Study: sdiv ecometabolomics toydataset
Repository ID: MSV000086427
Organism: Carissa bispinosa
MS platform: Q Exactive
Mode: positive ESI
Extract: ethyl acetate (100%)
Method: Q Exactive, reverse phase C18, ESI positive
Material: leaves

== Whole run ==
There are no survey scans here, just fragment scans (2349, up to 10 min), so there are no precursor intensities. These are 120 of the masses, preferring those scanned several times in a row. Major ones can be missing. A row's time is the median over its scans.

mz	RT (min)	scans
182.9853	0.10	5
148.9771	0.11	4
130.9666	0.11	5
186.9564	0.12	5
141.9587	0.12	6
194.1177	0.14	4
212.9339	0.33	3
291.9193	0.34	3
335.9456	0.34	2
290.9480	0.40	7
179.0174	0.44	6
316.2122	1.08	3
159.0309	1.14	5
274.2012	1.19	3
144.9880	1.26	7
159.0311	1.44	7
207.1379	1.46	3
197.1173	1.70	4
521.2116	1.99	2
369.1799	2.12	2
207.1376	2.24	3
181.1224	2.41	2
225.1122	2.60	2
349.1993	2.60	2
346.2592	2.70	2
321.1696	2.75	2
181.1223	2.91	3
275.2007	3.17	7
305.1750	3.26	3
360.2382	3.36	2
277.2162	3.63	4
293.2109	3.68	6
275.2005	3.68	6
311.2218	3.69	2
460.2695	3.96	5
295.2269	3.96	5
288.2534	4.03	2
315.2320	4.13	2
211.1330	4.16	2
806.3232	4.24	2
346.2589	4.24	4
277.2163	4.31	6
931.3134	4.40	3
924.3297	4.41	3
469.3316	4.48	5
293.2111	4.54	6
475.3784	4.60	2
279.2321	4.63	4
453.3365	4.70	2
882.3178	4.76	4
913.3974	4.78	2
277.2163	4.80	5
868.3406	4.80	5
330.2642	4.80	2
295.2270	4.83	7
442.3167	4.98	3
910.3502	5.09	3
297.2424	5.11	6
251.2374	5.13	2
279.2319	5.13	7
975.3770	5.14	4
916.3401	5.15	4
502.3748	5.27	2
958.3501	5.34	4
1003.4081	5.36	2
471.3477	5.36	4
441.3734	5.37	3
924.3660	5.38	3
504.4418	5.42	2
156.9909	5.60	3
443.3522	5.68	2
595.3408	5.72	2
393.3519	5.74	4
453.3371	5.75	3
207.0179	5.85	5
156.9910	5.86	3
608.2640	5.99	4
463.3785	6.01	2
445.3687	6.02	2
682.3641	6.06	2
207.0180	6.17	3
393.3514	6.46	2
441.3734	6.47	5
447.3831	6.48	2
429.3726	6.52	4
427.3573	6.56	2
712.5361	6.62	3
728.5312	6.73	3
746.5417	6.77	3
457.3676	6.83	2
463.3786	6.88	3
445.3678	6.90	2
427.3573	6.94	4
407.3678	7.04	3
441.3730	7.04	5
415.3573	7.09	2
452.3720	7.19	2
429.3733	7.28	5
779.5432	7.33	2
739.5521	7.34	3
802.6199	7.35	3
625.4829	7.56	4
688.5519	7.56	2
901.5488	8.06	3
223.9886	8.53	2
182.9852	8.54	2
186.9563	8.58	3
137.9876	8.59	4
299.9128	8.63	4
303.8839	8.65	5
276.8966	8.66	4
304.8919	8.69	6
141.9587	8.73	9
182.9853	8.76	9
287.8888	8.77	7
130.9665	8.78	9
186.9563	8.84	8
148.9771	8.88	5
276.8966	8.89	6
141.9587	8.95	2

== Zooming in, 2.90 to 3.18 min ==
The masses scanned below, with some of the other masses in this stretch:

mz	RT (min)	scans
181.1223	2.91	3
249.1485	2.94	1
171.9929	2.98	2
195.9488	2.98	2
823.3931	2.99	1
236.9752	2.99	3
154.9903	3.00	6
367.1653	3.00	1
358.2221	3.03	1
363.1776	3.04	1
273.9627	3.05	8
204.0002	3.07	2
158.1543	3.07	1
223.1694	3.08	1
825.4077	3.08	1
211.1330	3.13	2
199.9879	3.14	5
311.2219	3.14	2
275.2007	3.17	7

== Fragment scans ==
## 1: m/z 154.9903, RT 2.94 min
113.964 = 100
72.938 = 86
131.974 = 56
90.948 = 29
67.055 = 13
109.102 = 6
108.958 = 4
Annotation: Likely inorganic or metal-containing ion. (p = 0.80)

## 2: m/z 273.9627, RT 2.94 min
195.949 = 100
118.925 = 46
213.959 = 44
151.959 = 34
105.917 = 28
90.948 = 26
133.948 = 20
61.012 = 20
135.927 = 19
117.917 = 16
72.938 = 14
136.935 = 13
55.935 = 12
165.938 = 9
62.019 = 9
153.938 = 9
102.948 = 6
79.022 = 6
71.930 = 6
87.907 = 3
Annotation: Likely inorganic or metal-containing ion. (p = 0.80)

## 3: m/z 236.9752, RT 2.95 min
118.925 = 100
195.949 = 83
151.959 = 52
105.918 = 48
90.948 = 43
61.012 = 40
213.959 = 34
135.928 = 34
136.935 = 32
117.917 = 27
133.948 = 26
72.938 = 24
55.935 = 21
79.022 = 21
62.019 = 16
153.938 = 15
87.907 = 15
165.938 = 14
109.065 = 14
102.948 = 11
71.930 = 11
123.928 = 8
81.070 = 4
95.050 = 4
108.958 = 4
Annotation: Likely inorganic or metal-containing ion. (p = 0.80)

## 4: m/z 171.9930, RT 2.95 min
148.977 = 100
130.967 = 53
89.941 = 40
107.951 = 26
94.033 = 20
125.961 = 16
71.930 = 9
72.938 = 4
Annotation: Likely inorganic or metal-containing ion. (p = 0.80)

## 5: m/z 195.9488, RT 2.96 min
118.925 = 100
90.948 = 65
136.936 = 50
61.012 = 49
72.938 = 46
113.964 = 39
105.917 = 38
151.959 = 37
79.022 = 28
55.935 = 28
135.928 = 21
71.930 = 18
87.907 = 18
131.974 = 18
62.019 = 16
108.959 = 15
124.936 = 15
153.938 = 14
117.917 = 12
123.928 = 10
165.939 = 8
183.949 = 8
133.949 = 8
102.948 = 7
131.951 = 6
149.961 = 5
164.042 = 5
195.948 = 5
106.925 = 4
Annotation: Likely inorganic or metal-containing ion. (p = 0.80)

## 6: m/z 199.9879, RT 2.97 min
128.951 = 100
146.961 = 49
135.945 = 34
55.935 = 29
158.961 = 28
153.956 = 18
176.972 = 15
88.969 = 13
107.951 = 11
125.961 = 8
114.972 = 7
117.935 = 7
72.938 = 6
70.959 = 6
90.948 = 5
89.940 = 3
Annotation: Likely inorganic or metal-containing ion. (p = 0.80)

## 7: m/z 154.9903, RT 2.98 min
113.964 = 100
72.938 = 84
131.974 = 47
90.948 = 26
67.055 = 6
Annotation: Likely inorganic or metal-containing ion. (p = 0.80)

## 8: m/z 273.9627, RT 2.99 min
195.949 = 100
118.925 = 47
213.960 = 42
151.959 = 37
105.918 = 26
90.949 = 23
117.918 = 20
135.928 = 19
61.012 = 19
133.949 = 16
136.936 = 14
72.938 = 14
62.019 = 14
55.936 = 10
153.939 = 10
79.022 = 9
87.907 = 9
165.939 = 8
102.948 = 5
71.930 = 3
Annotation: Likely inorganic or metal-containing ion. (p = 0.80)

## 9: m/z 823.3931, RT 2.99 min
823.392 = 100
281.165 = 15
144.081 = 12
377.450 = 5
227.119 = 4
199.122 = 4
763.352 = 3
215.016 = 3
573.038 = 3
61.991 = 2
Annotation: Ion formula probably C46H55N4O10+. (p = 0.59).
Structure candidates for C46H54N4O10 [M+H]+, most likely first:
  Vinformide, CCC12CN3CCc4c([nH]c5ccccc45)C(C(=O)OC)(c4cc5c(cc4OC)N(C=O)C4C(O)(C(=O)OC)C(OC(C)=O)C6(CC)C=CCN7CCC54C76)CC(C3)C1O2 0.23
  CCC1(O)CC2CN(CCc3c([nH]c4ccccc34)C(C(=O)OC)(c3cc4c(cc3OC)N(C=O)C3C(O)(C(=O)OC)C(OC(C)=O)C5(CC)C=CC6C7CC43C5N67)C2)C1 0.10
  CCC1(O)CC2CC(C(=O)OC)(c3cc4c(cc3OC)N(C=O)C3C(O)(C(=O)OC)C(OC(C)=O)C5(CC)C=CCN6CCC43C65)n3c4c(c5ccccc53)CCN(C1)C42 0.06
  CCC12C=CCN3CCC4(c5cc(C6(C(=O)OC)CC7CN8CCC9(C6=Nc6ccccc69)C(CC)(C8)C7O)c(OC)cc5N(C=O)C4C(O)(C(=O)OC)C1OC(C)=O)C32 0.04
  something else 0.57
Peak assignments:
  823.392 precursor
  281.165 C18H21N2O+
  227.119 C14H15N2O+
  215.016 C3H7N2O9+
  144.081 C10H10N+

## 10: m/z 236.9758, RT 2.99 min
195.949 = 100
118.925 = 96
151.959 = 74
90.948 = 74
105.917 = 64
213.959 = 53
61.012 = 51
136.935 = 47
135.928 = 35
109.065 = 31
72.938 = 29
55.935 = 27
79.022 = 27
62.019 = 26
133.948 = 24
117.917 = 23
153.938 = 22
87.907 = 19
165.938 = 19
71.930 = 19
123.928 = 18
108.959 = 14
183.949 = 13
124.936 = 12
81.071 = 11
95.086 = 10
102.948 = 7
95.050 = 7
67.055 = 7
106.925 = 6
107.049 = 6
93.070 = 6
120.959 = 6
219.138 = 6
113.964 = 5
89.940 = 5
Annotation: Likely inorganic or metal-containing ion. (p = 0.80)

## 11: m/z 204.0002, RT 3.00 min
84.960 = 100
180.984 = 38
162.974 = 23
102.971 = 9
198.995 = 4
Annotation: Likely inorganic or metal-containing ion. (p = 0.80)

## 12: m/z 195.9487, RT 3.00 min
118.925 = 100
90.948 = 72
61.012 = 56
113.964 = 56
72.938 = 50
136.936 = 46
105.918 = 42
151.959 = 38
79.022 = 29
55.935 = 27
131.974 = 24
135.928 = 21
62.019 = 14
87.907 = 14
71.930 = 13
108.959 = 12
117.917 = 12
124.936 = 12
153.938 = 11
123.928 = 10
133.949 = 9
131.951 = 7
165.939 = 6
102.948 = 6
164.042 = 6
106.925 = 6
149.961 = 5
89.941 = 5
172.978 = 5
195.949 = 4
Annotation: Likely inorganic or metal-containing ion. (p = 0.80)

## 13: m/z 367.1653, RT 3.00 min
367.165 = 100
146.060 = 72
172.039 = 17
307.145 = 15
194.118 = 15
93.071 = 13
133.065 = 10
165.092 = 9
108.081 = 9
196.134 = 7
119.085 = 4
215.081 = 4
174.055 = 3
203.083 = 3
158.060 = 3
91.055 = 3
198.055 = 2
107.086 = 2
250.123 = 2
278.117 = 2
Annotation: Ion C21H23N2O4+, likely [M+H]+ of C21H22N2O4; structure open. (p = 0.94).
Peak assignments:
  367.165 precursor
  307.145 C19H19N2O2+ loss of C2H4O2
  203.083 C11H11N2O2+
  196.134 C11H18NO2+
  194.118 C11H16NO2+
  174.055 C10H8NO2+
  172.039 C10H6NO2+
  165.092 C10H13O2+
  146.060 C9H8NO+
  133.065 C9H9O+
  119.085 C9H11+
  108.081 C7H10N+
  93.071 C7H9+

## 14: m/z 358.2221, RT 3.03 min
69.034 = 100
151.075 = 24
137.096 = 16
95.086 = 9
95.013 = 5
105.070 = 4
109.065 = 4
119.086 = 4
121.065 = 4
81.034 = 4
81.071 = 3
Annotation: Ion C18H32NO6+, likely [M+NH4]+ of C18H28O6; structure open. (p = 0.93).
Peak assignments:
  151.075 C9H11O2+
  137.096 C9H13O+
  121.065 C8H9O+
  119.086 C9H11+
  109.065 C7H9O+
  105.070 C8H9+
  95.086 C7H11+
  95.013 C5H3O2+
  69.034 C4H5O+

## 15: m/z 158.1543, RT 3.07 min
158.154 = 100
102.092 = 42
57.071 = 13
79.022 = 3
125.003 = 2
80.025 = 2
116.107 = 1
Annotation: Ion C9H20NO+, likely [M+H]+ of C9H19NO; structure open. (p = 0.96).
Peak assignments:
  158.154 precursor
  102.092 C5H12NO+ loss of C4H8
  57.071 C4H9+

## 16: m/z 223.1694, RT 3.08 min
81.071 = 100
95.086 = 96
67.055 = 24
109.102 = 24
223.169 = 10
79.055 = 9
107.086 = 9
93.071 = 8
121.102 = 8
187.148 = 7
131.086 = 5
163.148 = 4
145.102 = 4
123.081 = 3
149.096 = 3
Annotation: Composition C14H23O2+; not identified further. (p = 1.00).
Peak assignments:
  223.169 precursor
  187.148 C14H19+ loss of 2 H2O
  163.148 C12H19+ loss of C2H4O2
  121.102 C9H13+
  109.102 C8H13+
  107.086 C8H11+
  95.086 C7H11+
  93.071 C7H9+
  81.071 C6H9+
  79.055 C6H7+
  67.055 C5H7+

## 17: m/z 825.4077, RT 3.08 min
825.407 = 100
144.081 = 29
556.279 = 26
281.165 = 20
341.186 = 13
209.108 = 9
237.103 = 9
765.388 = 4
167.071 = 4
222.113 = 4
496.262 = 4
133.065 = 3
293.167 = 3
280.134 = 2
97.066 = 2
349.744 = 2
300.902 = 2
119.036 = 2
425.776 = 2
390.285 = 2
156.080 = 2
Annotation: [M+H]+ of C46H56N4O10: CCC(=O)CC1CN(C=O)CCc2c([nH]c3ccccc23)C(C(=O)OC)(c2cc3c(cc2OC)N(C)C2C(O)(C(=O)OC)C(OC(C)=O)C4(CC)C=CCN5CCC32C54)C1, or an isomer much like it. (p = 0.92).
Structure candidates for C46H56N4O10 [M+H]+, most likely first:
  CCC(=O)CC1CN(C=O)CCc2c([nH]c3ccccc23)C(C(=O)OC)(c2cc3c(cc2OC)N(C)C2C(O)(C(=O)OC)C(OC(C)=O)C4(CC)C=CCN5CCC32C54)C1 0.39
  Vincristine, CCC1(O)CC2CN(CCc3c([nH]c4ccccc34)C(C(=O)OC)(c3cc4c(cc3OC)N(C=O)C3C(O)(C(=O)OC)C(OC(C)=O)C5(CC)C=CCN6CCC43C65)C2)C1 0.15
  CCC12C[N+]3([O-])CCc4c([nH]c5ccccc45)C(OC(C)=O)(c4cc5c(cc4OC)N(C)C4C(O)(C(=O)OC)C(OC(C)=O)C6(CC)C=CCN7CCC54C76)CC(C3)C1O2 0.06
  something else 0.40
Peak assignments:
  825.407 precursor
  765.388 C44H53N4O8+ loss of C2H4O2
  556.279 C30H40N2O8+•
  496.262 C31H34N3O3+
  390.285 C20H40NO6+
  341.186 C20H25N2O3+
  293.167 C19H21N2O+
  281.165 C18H21N2O+
  280.134 C18H18NO2+
  237.103 C15H13N2O+
  222.113 C12H16NO3+
  209.108 C14H13N2+
  167.071 C9H11O3+
  144.081 C10H10N+
  133.065 C9H9O+
  119.036 C5H3N4+
  97.066 C6H9O+

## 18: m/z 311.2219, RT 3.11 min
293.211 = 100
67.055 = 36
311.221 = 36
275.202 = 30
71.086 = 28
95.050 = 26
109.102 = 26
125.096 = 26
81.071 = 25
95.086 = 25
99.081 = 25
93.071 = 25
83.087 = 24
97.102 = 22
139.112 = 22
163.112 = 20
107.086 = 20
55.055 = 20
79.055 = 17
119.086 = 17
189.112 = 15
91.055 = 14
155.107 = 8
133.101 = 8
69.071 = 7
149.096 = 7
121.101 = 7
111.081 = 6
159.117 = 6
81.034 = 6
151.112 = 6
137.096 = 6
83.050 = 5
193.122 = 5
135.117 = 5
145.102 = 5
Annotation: Composition C18H31O4+; not identified further. (p = 1.00).
Peak assignments:
  311.221 precursor
  293.211 C18H29O3+ loss of H2O
  275.202 C18H27O2+ loss of 2 H2O
  193.122 C12H17O2+
  189.112 C9H17O4+
  163.112 C11H15O+
  159.117 C12H15+
  155.107 C9H15O2+
  151.112 C10H15O+
  149.096 C10H13O+
  145.102 C11H13+
  139.112 C9H15O+
  137.096 C9H13O+
  135.117 C10H15+
  133.101 C10H13+
  125.096 C8H13O+
  121.101 C9H13+
  119.086 C9H11+
  111.081 C7H11O+
  109.102 C8H13+
  107.086 C8H11+
  99.081 C6H11O+
  97.102 C7H13+
  95.086 C7H11+
  95.050 C6H7O+
  93.071 C7H9+
  91.055 C7H7+
  83.087 C6H11+
  83.050 C5H7O+
  81.071 C6H9+
  81.034 C5H5O+
  79.055 C6H7+
  71.086 C5H11+
  69.071 C5H9+
  67.055 C5H7+
  55.055 C4H7+

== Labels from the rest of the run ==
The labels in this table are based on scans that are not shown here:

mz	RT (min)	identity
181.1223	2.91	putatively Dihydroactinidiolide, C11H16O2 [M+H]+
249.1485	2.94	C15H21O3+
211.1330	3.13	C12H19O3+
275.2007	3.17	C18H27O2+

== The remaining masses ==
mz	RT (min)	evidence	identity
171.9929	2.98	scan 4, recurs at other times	probably an inorganic or metal-containing ion (perhaps background, or a peak's tail)
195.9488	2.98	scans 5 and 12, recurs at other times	probably an inorganic or metal-containing ion (perhaps background, or a peak's tail)
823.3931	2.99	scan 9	tentatively C46H55N4O10+
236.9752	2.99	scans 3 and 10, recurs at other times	probably an inorganic or metal-containing ion (perhaps background, or a peak's tail)
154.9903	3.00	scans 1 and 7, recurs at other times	probably an inorganic or metal-containing ion (perhaps background, or a peak's tail)
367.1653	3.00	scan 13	probably C21H22N2O4 [M+H]+
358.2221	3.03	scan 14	probably C18H28O6 [M+NH4]+
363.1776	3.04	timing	probably [M+Na]+ of the molecule that gives 358.2221 (C18H28O6)
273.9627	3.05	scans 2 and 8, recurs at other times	probably an inorganic or metal-containing ion (perhaps background, or a peak's tail)
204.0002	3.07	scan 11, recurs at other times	probably an inorganic or metal-containing ion (perhaps background, or a peak's tail)
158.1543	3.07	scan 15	probably C9H19NO [M+H]+
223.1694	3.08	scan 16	C14H23O2+
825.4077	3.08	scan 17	CCC(=O)CC1CN(C=O)CCc2c([nH]c3ccccc23)C(C(=O)OC)(c2cc3c(cc2OC)N(C)C2C(O)(C(=O)OC)C(OC(C)=O)C4(CC)C=CCN5CCC32C54)C1 or an isomer, C46H56N4O10 [M+H]+
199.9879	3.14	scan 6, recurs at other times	probably an inorganic or metal-containing ion (perhaps background, or a peak's tail)
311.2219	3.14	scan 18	C18H31O4+

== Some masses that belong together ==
- At 3.03 min, 2 masses probably come from one molecule, C18H28O6: 358.2221 [M+NH4]+ and 363.1776 [M+Na]+.